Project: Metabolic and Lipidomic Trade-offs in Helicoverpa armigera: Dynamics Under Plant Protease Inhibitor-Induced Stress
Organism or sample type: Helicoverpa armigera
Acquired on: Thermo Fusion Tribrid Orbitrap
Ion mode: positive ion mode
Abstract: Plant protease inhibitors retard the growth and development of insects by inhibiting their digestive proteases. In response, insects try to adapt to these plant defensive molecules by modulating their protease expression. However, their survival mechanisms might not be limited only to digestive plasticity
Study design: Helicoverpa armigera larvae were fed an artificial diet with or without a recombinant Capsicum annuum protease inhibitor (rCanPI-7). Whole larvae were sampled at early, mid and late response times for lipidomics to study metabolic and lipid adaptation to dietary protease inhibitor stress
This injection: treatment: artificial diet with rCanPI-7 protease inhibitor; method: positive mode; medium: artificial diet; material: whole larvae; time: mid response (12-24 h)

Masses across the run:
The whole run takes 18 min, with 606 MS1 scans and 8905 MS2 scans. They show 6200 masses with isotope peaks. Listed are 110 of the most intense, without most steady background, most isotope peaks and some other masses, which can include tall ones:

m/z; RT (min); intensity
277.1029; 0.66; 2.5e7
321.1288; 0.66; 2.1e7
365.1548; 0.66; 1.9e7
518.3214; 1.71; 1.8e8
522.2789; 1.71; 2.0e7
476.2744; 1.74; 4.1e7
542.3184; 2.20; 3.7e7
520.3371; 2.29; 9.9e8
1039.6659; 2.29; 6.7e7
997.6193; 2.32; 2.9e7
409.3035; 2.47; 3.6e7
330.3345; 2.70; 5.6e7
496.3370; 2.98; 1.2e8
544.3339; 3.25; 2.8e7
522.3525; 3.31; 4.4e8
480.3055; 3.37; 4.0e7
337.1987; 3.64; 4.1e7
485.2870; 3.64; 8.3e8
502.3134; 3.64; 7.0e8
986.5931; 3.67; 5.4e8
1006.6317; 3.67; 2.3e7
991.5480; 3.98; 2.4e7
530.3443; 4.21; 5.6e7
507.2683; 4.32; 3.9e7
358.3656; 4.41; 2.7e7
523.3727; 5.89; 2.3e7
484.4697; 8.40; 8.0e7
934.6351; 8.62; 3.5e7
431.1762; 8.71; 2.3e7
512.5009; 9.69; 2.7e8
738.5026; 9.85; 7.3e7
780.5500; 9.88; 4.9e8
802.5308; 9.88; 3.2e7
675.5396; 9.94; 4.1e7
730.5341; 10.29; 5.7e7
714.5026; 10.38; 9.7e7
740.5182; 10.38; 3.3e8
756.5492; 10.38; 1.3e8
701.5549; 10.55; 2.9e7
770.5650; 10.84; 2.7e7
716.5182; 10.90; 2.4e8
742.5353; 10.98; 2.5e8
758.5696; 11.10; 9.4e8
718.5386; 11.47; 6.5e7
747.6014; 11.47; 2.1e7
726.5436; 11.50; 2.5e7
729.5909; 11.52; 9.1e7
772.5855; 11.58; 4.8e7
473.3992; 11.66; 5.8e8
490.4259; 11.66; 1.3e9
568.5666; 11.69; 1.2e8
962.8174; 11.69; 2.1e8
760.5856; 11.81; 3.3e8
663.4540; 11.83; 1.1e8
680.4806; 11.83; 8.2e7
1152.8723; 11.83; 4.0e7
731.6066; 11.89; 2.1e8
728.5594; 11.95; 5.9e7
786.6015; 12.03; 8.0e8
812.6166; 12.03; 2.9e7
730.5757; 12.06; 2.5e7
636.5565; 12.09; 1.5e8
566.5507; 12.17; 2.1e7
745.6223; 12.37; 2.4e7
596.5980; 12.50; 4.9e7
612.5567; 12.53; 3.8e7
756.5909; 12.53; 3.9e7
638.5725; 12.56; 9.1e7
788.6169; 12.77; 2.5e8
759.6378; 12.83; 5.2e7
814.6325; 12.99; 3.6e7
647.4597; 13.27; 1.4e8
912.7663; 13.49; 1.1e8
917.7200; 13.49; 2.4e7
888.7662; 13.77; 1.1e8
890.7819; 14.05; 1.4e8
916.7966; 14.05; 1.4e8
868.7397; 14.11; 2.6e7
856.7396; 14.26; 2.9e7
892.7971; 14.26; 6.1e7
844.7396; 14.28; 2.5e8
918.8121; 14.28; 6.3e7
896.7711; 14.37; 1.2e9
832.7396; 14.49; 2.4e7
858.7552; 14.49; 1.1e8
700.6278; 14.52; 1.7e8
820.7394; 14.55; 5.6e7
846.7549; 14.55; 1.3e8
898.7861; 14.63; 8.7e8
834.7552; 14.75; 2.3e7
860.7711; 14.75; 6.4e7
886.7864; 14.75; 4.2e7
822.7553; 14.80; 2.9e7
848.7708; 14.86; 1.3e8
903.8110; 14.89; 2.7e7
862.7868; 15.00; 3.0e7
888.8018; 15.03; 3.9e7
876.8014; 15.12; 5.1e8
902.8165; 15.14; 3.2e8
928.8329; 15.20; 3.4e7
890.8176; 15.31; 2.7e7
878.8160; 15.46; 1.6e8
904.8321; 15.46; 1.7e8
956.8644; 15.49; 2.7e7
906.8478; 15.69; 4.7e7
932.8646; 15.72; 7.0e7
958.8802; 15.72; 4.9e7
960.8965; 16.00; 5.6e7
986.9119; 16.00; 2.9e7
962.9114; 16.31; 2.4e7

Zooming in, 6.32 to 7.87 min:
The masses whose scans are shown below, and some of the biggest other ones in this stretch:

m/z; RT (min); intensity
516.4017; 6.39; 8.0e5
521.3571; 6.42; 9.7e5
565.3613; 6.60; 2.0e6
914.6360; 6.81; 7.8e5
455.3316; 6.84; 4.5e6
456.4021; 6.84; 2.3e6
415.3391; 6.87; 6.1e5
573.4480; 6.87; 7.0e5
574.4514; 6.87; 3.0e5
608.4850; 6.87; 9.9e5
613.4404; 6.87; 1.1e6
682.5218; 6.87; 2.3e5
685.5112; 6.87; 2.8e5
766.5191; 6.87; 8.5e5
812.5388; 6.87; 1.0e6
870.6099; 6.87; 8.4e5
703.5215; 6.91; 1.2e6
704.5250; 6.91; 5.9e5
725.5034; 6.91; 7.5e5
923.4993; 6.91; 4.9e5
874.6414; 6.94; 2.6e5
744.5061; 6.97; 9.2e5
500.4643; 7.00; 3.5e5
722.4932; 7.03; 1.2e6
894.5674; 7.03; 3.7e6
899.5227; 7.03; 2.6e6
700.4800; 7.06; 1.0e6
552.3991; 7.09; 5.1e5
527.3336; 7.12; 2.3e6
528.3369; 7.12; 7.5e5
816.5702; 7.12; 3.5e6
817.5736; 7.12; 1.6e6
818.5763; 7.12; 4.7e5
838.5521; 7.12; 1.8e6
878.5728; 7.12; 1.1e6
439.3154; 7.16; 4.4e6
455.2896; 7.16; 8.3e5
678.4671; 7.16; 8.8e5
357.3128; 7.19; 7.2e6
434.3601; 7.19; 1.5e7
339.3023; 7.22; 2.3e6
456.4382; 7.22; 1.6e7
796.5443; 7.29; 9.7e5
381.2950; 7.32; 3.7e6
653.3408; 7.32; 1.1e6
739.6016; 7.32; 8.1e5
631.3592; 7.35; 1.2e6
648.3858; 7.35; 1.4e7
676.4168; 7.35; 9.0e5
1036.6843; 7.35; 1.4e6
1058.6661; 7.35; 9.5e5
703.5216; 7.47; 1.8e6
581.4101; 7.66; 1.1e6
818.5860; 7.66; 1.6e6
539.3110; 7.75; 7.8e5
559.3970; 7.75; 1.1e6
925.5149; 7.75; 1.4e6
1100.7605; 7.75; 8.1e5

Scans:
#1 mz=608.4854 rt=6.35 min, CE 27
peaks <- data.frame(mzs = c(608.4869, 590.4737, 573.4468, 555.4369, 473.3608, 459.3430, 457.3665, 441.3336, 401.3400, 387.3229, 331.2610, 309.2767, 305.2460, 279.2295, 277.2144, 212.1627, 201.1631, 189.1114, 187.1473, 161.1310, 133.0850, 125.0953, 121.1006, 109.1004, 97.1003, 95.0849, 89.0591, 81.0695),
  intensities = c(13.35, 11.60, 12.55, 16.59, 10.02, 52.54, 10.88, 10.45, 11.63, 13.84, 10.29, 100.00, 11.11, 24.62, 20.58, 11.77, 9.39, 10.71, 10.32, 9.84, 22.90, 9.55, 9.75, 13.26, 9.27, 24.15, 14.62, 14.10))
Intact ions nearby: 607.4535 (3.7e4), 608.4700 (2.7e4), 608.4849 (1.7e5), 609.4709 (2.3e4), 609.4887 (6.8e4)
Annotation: Tentative composition C36H66NO6+. Another ion of the same compound would help confirm this.
Fragment ions: 81.0695 = C6H9+ | 95.0849 = C7H11+ | 97.1003 = C7H13+ | 109.1004 = C8H13+ | 121.1006 = C9H13+ | 125.0953 = C8H13O+ | 161.1310 = C12H17+ | 187.1473 = C14H19+ | 189.1114 = C9H17O4+ | 201.1631 = C15H21+ | 212.1627 = C12H22NO2+ | 277.2144 = C18H29O2+ | 279.2295 = C18H31O2+ | 305.2460 = C20H33O2+ | 309.2767 = C20H37O2+ | 331.2610 = C22H35O2+ | 387.3229 = C26H43O2+ | 401.3400 = C27H45O2+ | 555.4369 = C36H59O4+ (loss of 2 H2O + NH3) | 573.4468 = C36H61O5+ (loss of H2O + NH3) | 590.4737 = C36H64NO5+ (loss of H2O) | 608.4869 = C36H66NO6+ (precursor)

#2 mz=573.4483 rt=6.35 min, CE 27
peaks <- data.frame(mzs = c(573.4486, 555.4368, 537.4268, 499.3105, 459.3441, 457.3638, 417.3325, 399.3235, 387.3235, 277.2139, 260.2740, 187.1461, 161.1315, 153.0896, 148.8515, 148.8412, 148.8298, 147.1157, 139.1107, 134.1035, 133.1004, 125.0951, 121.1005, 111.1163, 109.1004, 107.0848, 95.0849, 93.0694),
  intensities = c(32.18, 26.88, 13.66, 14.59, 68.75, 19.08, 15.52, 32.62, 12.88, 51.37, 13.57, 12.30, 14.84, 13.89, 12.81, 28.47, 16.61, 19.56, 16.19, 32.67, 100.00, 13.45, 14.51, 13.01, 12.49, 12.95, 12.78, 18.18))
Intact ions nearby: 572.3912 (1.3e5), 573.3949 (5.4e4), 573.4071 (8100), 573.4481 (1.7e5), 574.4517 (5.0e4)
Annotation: Elutes with scan 1, and together they fit one molecule, C36H62O6, as [M+NH4]+ there and [M+H-H2O]+ here. Without that clue: Losses from the precursor: H2O to 555.4368, 2 H2O to 537.4268. Candidate ion formulas, none certain: C36H61O5+ 0.56; C31H61N2O7+ 0.43. If C36H61O5+: peaks explained: 555.4368 C36H59O4+, 537.4268 C36H57O3+, 459.3441 C29H47O4+, 457.3638 C30H49O3+, 417.3325 C27H45O3+, 399.3235 C27H43O2+, 387.3235 C26H43O2+, 277.2139 C18H29O2+, 187.1461 C14H19+, 161.1315 C12H17+, 153.0896 C9H13O2+, 147.1157 C11H15+, 139.1107 C9H15O+, 133.1004 C10H13+, 125.0951 C8H13O+, 121.1005 C9H13+, 111.1163 C8H15+, 109.1004 C8H13+, 107.0848 C8H11+, 95.0849 C7H11+, 93.0694 C7H9+.

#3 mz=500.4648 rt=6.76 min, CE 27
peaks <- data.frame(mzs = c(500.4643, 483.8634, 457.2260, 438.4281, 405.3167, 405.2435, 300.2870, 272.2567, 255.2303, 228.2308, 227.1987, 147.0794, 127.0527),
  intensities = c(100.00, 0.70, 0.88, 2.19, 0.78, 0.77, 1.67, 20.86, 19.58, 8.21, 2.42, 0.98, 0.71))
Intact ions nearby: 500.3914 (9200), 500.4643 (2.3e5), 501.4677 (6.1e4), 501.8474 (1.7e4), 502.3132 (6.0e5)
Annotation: Tentative composition C30H62NO4+.
Fragment ions: 147.0794 = C10H11O+ | 227.1987 = C14H27O2+ | 228.2308 = C14H30NO+ | 255.2303 = C16H31O2+ | 272.2567 = C16H34NO2+ | 300.2870 = C18H38NO2+ | 438.4281 = C28H56NO2+ (loss of C2H6O2) | 500.4643 = C30H62NO4+ (precursor)

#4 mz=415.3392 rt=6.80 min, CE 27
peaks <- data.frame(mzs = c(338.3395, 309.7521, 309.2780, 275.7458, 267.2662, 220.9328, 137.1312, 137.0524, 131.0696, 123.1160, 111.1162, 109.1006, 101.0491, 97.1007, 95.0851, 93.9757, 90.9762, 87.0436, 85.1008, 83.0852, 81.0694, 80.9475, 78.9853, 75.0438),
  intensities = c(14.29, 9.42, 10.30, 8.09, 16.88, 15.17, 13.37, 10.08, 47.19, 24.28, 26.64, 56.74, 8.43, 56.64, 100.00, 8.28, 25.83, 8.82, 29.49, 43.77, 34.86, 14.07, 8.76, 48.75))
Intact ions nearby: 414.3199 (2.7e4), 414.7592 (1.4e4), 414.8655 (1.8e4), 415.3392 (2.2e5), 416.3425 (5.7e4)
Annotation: C24H47O5+; most likely C24H46O5 as [M+H]+. No structure assigned.
Fragment ions: 75.0438 = C3H7O2+ | 81.0694 = C6H9+ | 83.0852 = C6H11+ | 85.1008 = C6H13+ | 87.0436 = C4H7O2+ | 95.0851 = C7H11+ | 97.1007 = C7H13+ | 109.1006 = C8H13+ | 111.1162 = C8H15+ | 123.1160 = C9H15+ | 131.0696 = C6H11O3+ | 137.1312 = C10H17+ | 267.2662 = C18H35O+ | 309.2780 = C20H37O2+

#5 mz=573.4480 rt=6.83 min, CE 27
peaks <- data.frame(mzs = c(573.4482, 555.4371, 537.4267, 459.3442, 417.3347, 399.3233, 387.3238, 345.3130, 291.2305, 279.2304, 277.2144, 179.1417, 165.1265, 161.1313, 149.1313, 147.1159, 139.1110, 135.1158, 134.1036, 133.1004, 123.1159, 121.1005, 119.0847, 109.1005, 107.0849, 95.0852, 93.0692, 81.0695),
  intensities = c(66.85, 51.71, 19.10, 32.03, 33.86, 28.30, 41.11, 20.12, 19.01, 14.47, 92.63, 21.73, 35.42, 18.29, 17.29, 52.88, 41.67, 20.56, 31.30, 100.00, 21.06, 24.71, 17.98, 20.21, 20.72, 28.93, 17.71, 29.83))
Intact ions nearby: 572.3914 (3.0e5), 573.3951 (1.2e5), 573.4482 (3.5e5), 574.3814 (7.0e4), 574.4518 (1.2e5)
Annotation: This mass peaks at the same time as that of scan 1, and the two masses fit one molecule, C36H62O6, as [M+NH4]+ there and [M+H-H2O]+ here. That would make the ion C36H61O5+.
Fragment ions: 81.0695 = C6H9+ | 93.0692 = C7H9+ | 95.0852 = C7H11+ | 107.0849 = C8H11+ | 109.1005 = C8H13+ | 119.0847 = C9H11+ | 121.1005 = C9H13+ | 123.1159 = C9H15+ | 133.1004 = C10H13+ | 135.1158 = C10H15+ | 139.1110 = C9H15O+ | 147.1159 = C11H15+ | 149.1313 = C11H17+ | 161.1313 = C12H17+ | 165.1265 = C11H17O+ | 179.1417 = C12H19O+ | 277.2144 = C18H29O2+ | 279.2304 = C18H31O2+ | 291.2305 = C19H31O2+ | 345.3130 = C24H41O+ | 387.3238 = C26H43O2+ | 399.3233 = C27H43O2+ | 417.3347 = C27H45O3+ | 459.3442 = C29H47O4+ | 537.4267 = C36H57O3+ (loss of 2 H2O) | 555.4371 = C36H59O4+ (loss of H2O) | 573.4482 = C36H61O5+ (precursor)

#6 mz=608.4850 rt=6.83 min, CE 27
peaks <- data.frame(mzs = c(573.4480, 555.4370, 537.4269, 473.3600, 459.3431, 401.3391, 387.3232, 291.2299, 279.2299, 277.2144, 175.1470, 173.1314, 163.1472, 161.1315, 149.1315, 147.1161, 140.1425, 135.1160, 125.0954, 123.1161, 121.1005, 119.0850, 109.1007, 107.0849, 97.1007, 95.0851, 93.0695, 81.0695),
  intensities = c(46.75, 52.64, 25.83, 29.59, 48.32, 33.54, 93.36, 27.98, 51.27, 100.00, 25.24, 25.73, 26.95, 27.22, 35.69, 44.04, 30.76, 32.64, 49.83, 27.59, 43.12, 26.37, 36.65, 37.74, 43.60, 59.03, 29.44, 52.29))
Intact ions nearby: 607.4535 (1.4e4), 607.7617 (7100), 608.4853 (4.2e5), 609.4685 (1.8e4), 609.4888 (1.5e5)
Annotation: Tentative composition C36H66NO6+. Another ion of the same compound would help confirm this.
Fragment ions: 81.0695 = C6H9+ | 93.0695 = C7H9+ | 95.0851 = C7H11+ | 97.1007 = C7H13+ | 107.0849 = C8H11+ | 109.1007 = C8H13+ | 119.0850 = C9H11+ | 121.1005 = C9H13+ | 123.1161 = C9H15+ | 125.0954 = C8H13O+ | 135.1160 = C10H15+ | 147.1161 = C11H15+ | 149.1315 = C11H17+ | 161.1315 = C12H17+ | 163.1472 = C12H19+ | 173.1314 = C13H17+ | 175.1470 = C13H19+ | 277.2144 = C18H29O2+ | 279.2299 = C18H31O2+ | 291.2299 = C19H31O2+ | 387.3232 = C26H43O2+ | 401.3391 = C27H45O2+ | 537.4269 = C36H57O3+ | 555.4370 = C36H59O4+ (loss of 2 H2O + NH3) | 573.4480 = C36H61O5+ (loss of H2O + NH3)

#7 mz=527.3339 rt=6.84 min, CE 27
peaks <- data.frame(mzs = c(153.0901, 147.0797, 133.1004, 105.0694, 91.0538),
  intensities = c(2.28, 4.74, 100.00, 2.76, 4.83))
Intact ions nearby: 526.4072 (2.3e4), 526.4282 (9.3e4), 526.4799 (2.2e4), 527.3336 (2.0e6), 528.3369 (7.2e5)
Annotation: Tentative composition C32H47O6+.
Fragment ions: 91.0538 = C7H7+ | 133.1004 = C10H13+ | 147.0797 = C10H11O+

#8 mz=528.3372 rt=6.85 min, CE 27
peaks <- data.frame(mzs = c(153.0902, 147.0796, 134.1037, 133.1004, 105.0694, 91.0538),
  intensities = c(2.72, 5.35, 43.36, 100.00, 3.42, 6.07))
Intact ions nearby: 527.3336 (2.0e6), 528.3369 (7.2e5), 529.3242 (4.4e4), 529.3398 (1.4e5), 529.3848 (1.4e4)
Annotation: Tentative composition C32H47O6+. The selected precursor is its M+1 isotope peak.

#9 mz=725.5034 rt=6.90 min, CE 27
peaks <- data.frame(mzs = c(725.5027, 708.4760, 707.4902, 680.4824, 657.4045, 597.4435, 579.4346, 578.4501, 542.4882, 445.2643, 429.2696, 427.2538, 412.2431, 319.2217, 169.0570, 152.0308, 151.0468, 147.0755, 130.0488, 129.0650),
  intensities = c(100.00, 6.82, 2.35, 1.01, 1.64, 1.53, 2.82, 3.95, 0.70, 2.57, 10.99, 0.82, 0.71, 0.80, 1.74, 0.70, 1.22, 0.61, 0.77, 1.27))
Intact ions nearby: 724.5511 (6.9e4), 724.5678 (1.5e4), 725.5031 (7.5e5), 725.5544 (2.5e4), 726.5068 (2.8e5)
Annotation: C41H70N2NaO7+; most likely C41H70N2O7 as [M+Na]+. No structure assigned. A better scan would help confirm this.
Fragment ions: 129.0650 = C5H9N2O2+ | 130.0488 = C5H8NO3+ | 147.0755 = C5H11N2O3+ | 151.0468 = C5H8N2NaO2+ | 152.0308 = C5H7NNaO3+ | 169.0570 = C5H10N2NaO3+ | 680.4824 = C40H67NNaO6+ (loss of CH3NO) | 707.4902 = C41H68N2NaO6+ (loss of H2O) | 708.4760 = C41H67NNaO7+ (loss of NH3) | 725.5027 = C41H70N2NaO7+ (precursor)

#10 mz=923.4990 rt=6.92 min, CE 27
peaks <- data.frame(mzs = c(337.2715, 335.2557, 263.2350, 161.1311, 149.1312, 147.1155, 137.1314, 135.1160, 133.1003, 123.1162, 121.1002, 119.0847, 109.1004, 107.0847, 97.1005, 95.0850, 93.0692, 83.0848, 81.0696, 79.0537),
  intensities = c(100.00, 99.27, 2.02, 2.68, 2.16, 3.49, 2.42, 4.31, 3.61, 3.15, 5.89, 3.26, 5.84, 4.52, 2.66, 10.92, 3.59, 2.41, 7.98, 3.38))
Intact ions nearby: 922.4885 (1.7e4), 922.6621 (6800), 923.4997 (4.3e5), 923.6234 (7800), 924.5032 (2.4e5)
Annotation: C45H81O15P2+; most likely C45H80O15P2 as [M+H]+. No structure assigned. Likely class: Glycerophospholipids.
Fragment ions: 81.0696 = C6H9+ | 95.0850 = C7H11+ | 107.0847 = C8H11+ | 109.1004 = C8H13+ | 121.1002 = C9H13+ | 135.1160 = C10H15+ | 335.2557 = C21H35O3+ | 337.2715 = C21H37O3+

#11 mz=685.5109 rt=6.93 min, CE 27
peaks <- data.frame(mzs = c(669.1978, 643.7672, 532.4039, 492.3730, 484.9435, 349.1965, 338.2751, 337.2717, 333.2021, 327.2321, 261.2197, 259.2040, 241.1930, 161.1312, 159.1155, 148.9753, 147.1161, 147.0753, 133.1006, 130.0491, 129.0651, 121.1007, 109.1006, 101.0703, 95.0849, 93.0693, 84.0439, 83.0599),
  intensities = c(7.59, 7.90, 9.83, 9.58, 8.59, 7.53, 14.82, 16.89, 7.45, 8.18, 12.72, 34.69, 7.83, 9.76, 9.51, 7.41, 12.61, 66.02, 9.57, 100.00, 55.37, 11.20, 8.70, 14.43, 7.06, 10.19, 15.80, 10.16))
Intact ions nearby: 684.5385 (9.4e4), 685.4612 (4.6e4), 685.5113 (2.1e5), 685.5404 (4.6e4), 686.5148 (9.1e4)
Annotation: C41H69N2O6+; most likely C41H68N2O6 as [M+H]+. No structure assigned. Likely class: Carboxylic acids and derivatives.
Fragment ions: 83.0599 = C4H7N2+ | 84.0439 = C4H6NO+ | 93.0693 = C7H9+ | 95.0849 = C7H11+ | 101.0703 = C4H9N2O+ | 109.1006 = C8H13+ | 121.1007 = C9H13+ | 129.0651 = C5H9N2O2+ | 130.0491 = C5H8NO3+ | 133.1006 = C10H13+ | 147.0753 = C5H11N2O3+ | 147.1161 = C11H15+ | 159.1155 = C12H15+ | 161.1312 = C12H17+ | 241.1930 = C18H25+ | 259.2040 = C18H27O+ | 261.2197 = C18H29O+ | 327.2321 = C22H31O2+ | 337.2717 = C21H37O3+

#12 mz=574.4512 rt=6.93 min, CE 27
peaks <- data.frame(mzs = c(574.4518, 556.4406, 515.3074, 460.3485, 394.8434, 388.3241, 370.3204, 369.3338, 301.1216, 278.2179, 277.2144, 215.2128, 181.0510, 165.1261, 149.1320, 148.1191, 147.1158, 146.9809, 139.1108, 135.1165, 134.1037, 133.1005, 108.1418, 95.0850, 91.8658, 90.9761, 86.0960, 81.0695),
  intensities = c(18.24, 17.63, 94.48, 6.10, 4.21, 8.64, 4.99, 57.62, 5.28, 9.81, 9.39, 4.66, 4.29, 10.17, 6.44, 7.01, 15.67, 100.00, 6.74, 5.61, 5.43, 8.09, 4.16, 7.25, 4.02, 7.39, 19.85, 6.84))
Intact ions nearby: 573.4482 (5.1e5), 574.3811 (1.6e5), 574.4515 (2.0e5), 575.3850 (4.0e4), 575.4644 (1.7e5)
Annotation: Losses from the precursor: H2O to 556.4406. Low-mass fragments fit 149.1320 C11H17+, 135.1165 C10H15+, 133.1005 C10H13+, 95.0850 C7H11+, 86.0960 C5H12N+, 81.0695 C6H9+. Possible markers: 86.0960 (leucine or isoleucine immonium).

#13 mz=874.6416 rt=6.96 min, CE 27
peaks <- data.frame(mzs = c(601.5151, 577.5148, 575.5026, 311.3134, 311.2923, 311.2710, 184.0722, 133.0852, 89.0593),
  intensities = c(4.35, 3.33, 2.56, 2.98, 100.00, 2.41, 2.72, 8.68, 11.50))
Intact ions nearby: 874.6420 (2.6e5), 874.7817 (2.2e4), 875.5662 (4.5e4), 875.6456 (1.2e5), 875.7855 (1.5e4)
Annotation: C44H92NO15+; most likely C44H88O15 as [M+NH4]+. No structure assigned.
Fragment ions: 89.0593 = C4H9O2+ | 133.0852 = C6H13O3+ | 311.2923 = C20H39O2+
Chance of each structure for C44H88O15 [M+NH4]+: CCCCCCCCCCCCCCCCCC(=O)OCCOCCOCCOCCOCCOCCOCCOCCOCCOCCOCCOCCOCCO (in silico) (0.22) | not listed (0.78)

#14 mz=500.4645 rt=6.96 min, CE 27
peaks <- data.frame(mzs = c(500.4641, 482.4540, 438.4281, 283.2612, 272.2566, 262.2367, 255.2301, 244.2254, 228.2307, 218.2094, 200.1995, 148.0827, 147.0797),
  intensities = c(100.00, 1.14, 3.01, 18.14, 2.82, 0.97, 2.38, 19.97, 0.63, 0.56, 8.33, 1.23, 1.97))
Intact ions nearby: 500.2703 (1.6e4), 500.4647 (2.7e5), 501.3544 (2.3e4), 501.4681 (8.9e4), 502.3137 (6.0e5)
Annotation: C30H62NO4+; most likely C30H61NO4 as [M+H]+. No structure assigned.
Fragment ions: 147.0797 = C10H11O+ | 200.1995 = C12H26NO+ | 244.2254 = C14H30NO2+ | 255.2301 = C16H31O2+ | 262.2367 = C14H32NO3+ | 272.2566 = C16H34NO2+ | 283.2612 = C18H35O2+ | 438.4281 = C28H56NO2+ (loss of C2H6O2) | 482.4540 = C30H60NO3+ (loss of H2O) | 500.4641 = C30H62NO4+ (precursor)
Chance of each structure for C30H61NO4 [M+H]+: CCCCCCCCCCCCCCCC(=O)OCCN(CCCCCCCC)CCOCCO (in silico) (0.20) | not listed (0.80)

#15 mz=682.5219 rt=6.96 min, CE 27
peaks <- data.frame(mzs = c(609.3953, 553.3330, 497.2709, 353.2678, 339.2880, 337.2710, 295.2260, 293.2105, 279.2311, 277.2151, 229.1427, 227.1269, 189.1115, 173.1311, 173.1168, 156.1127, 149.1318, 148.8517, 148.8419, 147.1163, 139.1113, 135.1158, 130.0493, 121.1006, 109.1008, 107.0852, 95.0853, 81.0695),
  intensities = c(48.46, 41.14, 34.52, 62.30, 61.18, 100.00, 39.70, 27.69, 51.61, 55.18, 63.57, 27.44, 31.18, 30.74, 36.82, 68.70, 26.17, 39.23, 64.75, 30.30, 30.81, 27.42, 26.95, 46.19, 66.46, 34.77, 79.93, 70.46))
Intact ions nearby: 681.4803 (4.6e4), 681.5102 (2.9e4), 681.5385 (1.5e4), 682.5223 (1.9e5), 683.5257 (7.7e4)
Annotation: Low-mass fragments fit 149.1318 C11H17+, 147.1163 C11H15+, 130.0493 C5H8NO3+, 121.1006 C9H13+, 109.1008 C8H13+, 107.0852 C8H11+, 95.0853 C7H11+, 81.0695 C6H9+. Candidate ion formulas, none certain: C39H72NO8+ 0.27.

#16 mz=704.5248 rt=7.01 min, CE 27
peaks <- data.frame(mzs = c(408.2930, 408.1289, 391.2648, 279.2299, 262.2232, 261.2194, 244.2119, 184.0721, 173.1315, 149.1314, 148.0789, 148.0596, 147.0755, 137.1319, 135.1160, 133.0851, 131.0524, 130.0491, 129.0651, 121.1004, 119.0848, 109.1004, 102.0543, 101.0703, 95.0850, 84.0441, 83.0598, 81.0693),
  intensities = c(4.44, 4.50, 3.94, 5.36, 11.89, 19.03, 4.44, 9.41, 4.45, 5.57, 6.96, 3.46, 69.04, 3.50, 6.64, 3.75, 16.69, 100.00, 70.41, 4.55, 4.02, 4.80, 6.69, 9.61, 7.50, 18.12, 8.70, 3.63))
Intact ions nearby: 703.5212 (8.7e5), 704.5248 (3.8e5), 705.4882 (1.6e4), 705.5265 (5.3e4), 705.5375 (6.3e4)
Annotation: Low-mass fragments fit 135.1160 C10H15+, 130.0491 C5H8NO3+, 102.0543 C4H8NO2+, 101.0703 C4H9N2O+, 95.0850 C7H11+, 84.0441 C4H6NO+, 83.0598 C4H7N2+. Possible markers: 84.0441 (glutamate or glutamine fragment).

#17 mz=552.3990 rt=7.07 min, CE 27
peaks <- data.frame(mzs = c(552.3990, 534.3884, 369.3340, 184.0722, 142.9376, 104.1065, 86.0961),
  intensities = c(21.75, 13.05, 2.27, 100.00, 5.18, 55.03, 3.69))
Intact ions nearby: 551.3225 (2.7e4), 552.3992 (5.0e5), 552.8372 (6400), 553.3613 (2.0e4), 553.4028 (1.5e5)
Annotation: C28H59NO7P+; most likely C28H58NO7P as [M+H]+. No structure assigned. Likely class: Glycerophospholipids.
Fragment ions: 104.1065 = C5H14NO+ | 184.0722 = C5H15NO4P+ | 534.3884 = C28H57NO6P+ (loss of H2O) | 552.3990 = C28H59NO7P+ (precursor)

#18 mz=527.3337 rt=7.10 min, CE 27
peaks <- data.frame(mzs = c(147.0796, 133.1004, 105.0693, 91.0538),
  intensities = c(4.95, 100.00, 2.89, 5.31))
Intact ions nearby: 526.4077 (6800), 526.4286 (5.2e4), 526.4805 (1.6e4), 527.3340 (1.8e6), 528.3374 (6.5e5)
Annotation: C32H47O6+; most likely C32H46O6 as [M+H]+. No structure assigned.
Fragment ions: 91.0538 = C7H7+ | 133.1004 = C10H13+ | 147.0796 = C10H11O+

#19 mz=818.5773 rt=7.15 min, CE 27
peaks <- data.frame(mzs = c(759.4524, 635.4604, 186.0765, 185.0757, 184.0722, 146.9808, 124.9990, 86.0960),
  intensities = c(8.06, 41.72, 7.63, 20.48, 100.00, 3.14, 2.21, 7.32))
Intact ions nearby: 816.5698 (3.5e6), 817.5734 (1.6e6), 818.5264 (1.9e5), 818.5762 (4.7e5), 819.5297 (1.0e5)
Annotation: Tentatively the lipid PC 36:3;O2 (C44H82NO10P, [M+H]+). The selected precursor is its M+2 isotope peak.

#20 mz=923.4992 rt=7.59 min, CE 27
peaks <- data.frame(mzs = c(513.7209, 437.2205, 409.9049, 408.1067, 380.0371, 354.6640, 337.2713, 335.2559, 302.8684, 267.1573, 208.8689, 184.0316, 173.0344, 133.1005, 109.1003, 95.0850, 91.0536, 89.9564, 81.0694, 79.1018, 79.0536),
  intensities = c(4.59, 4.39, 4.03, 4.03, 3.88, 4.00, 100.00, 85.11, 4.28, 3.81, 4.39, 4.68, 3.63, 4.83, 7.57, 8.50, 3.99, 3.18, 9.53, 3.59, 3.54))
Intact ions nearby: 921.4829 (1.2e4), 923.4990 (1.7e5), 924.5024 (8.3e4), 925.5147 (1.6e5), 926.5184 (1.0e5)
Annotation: C45H81O15P2+; most likely C45H80O15P2 as [M+H]+. No structure assigned. Likely class: Glycerophospholipids.
Fragment ions: 81.0694 = C6H9+ | 95.0850 = C7H11+ | 109.1003 = C8H13+ | 133.1005 = C10H13+ | 335.2559 = C21H35O3+ | 337.2713 = C21H37O3+

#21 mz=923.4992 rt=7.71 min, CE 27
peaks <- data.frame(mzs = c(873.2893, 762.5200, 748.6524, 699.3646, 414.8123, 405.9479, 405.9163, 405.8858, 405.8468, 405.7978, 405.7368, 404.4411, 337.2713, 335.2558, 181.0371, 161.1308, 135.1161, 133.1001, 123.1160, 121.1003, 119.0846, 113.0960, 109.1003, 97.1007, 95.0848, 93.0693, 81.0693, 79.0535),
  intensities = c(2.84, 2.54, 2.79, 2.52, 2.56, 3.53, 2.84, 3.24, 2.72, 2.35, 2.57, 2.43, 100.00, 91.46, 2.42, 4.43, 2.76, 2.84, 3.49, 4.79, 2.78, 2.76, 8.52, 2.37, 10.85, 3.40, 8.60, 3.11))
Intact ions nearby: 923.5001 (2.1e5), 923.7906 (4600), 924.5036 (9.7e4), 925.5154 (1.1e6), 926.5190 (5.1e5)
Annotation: C45H81O15P2+; most likely C45H80O15P2 as [M+H]+. No structure assigned. Likely class: Glycerophospholipids.
Fragment ions: 81.0693 = C6H9+ | 95.0848 = C7H11+ | 109.1003 = C8H13+ | 121.1003 = C9H13+ | 161.1308 = C12H17+ | 335.2558 = C21H35O3+ | 337.2713 = C21H37O3+

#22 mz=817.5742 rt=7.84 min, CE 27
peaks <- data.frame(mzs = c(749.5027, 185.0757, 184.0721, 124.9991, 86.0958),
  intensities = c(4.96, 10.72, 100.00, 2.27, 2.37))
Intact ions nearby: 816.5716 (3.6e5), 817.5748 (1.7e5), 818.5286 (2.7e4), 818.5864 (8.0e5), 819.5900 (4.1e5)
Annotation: Tentatively the lipid PC 36:3;O2 (C44H82NO10P, [M+H]+). The selected precursor is its M+1 isotope peak.

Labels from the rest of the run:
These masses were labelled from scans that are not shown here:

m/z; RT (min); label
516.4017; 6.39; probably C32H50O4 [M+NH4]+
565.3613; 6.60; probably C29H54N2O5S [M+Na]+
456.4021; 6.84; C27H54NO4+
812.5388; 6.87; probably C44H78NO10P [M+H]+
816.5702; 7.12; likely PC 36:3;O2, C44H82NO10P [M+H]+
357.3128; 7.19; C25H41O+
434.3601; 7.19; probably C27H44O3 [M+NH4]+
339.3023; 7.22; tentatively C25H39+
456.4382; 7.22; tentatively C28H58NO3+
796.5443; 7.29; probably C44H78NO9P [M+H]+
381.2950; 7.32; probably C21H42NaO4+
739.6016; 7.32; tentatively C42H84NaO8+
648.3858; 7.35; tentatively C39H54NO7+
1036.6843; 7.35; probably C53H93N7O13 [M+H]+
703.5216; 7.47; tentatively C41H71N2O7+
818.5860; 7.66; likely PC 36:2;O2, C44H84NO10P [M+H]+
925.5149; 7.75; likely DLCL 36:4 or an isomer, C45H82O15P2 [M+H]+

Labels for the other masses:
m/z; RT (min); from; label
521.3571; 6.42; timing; probably [M+Na]+ of the molecule that gives 516.4017 (C32H50O4)
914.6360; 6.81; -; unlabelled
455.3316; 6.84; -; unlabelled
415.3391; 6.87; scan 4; probably C24H46O5 [M+H]+
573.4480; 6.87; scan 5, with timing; probably [M+H-H2O]+ of the molecule that gives 608.4850 (tentatively C36H62O6)
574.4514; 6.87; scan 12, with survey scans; probably an isotope peak of 573.4480
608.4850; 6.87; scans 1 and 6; tentatively C36H66NO6+, which with 613.4404 and 573.4480 fits [M+NH4]+ of C36H62O6
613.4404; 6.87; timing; probably [M+Na]+ of the molecule that gives 608.4850 (tentatively C36H62O6)
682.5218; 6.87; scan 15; unlabelled
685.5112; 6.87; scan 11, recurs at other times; probably C41H68N2O6 [M+H]+ (perhaps background, or a peak's tail)
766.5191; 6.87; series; likely a PEG-type polymer or detergent, one of a series with steps of C2H4O
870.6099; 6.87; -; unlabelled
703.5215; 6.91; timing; probably [M+H]+ of the molecule that gives 725.5034 (C41H70N2O7)
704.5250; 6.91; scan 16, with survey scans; probably an isotope peak of 703.5215
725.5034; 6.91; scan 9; probably C41H70N2O7 [M+Na]+
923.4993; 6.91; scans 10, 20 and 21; probably C45H80O15P2 [M+H]+
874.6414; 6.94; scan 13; probably C44H88O15 [M+NH4]+
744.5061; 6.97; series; likely a PEG-type polymer or detergent, one of a series with steps of C2H4O
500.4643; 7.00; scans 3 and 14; probably C30H61NO4 [M+H]+
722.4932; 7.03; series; likely a PEG-type polymer or detergent, one of a series with steps of C2H4O
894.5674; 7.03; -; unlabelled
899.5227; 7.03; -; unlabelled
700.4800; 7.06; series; likely a PEG-type polymer or detergent, one of a series with steps of C2H4O
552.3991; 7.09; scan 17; probably C28H58NO7P [M+H]+
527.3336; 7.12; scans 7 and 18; probably C32H46O6 [M+H]+
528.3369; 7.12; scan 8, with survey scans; probably an isotope peak of 527.3336
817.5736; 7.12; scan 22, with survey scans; probably an isotope peak of 816.5702
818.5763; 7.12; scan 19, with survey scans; probably an isotope peak of 816.5702
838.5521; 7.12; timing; probably [M+Na]+ of the molecule that gives 816.5702 (likely PC 36:3;O2)
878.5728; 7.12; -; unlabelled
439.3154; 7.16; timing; probably [M+Na]+ of the molecule that gives 434.3601 (C27H44O3)
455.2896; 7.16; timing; probably [M+K]+ of the molecule that gives 434.3601 (C27H44O3)
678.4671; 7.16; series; likely a PEG-type polymer or detergent, one of a series with steps of C2H4O
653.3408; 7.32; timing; probably [M+Na]+ of the molecule that gives 648.3858 (tentatively C39H50O7)
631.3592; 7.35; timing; probably [M+H]+ of the molecule that gives 648.3858 (tentatively C39H50O7)
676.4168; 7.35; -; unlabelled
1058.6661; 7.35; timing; probably [M+Na]+ of the molecule that gives 1036.6843 (C53H93N7O13)
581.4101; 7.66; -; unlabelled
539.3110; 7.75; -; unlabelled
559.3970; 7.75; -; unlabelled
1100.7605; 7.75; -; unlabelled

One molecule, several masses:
- At 6.39 min, 2 masses probably come from one molecule, C32H50O4: 516.4017 [M+NH4]+ and 521.3571 [M+Na]+.
- At 6.87 min, 3 masses probably come from one molecule, C36H62O6: 608.4850 [M+NH4]+, 613.4404 [M+Na]+ and 573.4480 [M+H-H2O]+.
- At 6.91 min, 2 masses probably come from one molecule, C41H70N2O7: 725.5034 [M+Na]+ and 703.5215 [M+H]+.
- At 7.12 min, 2 masses probably come from one molecule, likely PC 36:3;O2 (C44H82NO10P): 816.5702 [M+H]+ and 838.5521 [M+Na]+.
- At 7.19 min, 3 masses probably come from one molecule, C27H44O3: 434.3601 [M+NH4]+, 439.3154 [M+Na]+ and 455.2896 [M+K]+.
- At 7.35 min, 2 masses probably come from one molecule, C53H93N7O13: 1036.6843 [M+H]+ and 1058.6661 [M+Na]+.
- At 7.35 min, 3 masses probably come from one molecule, C39H50O7: 648.3858 [M+NH4]+, 631.3592 [M+H]+ and 653.3408 [M+Na]+.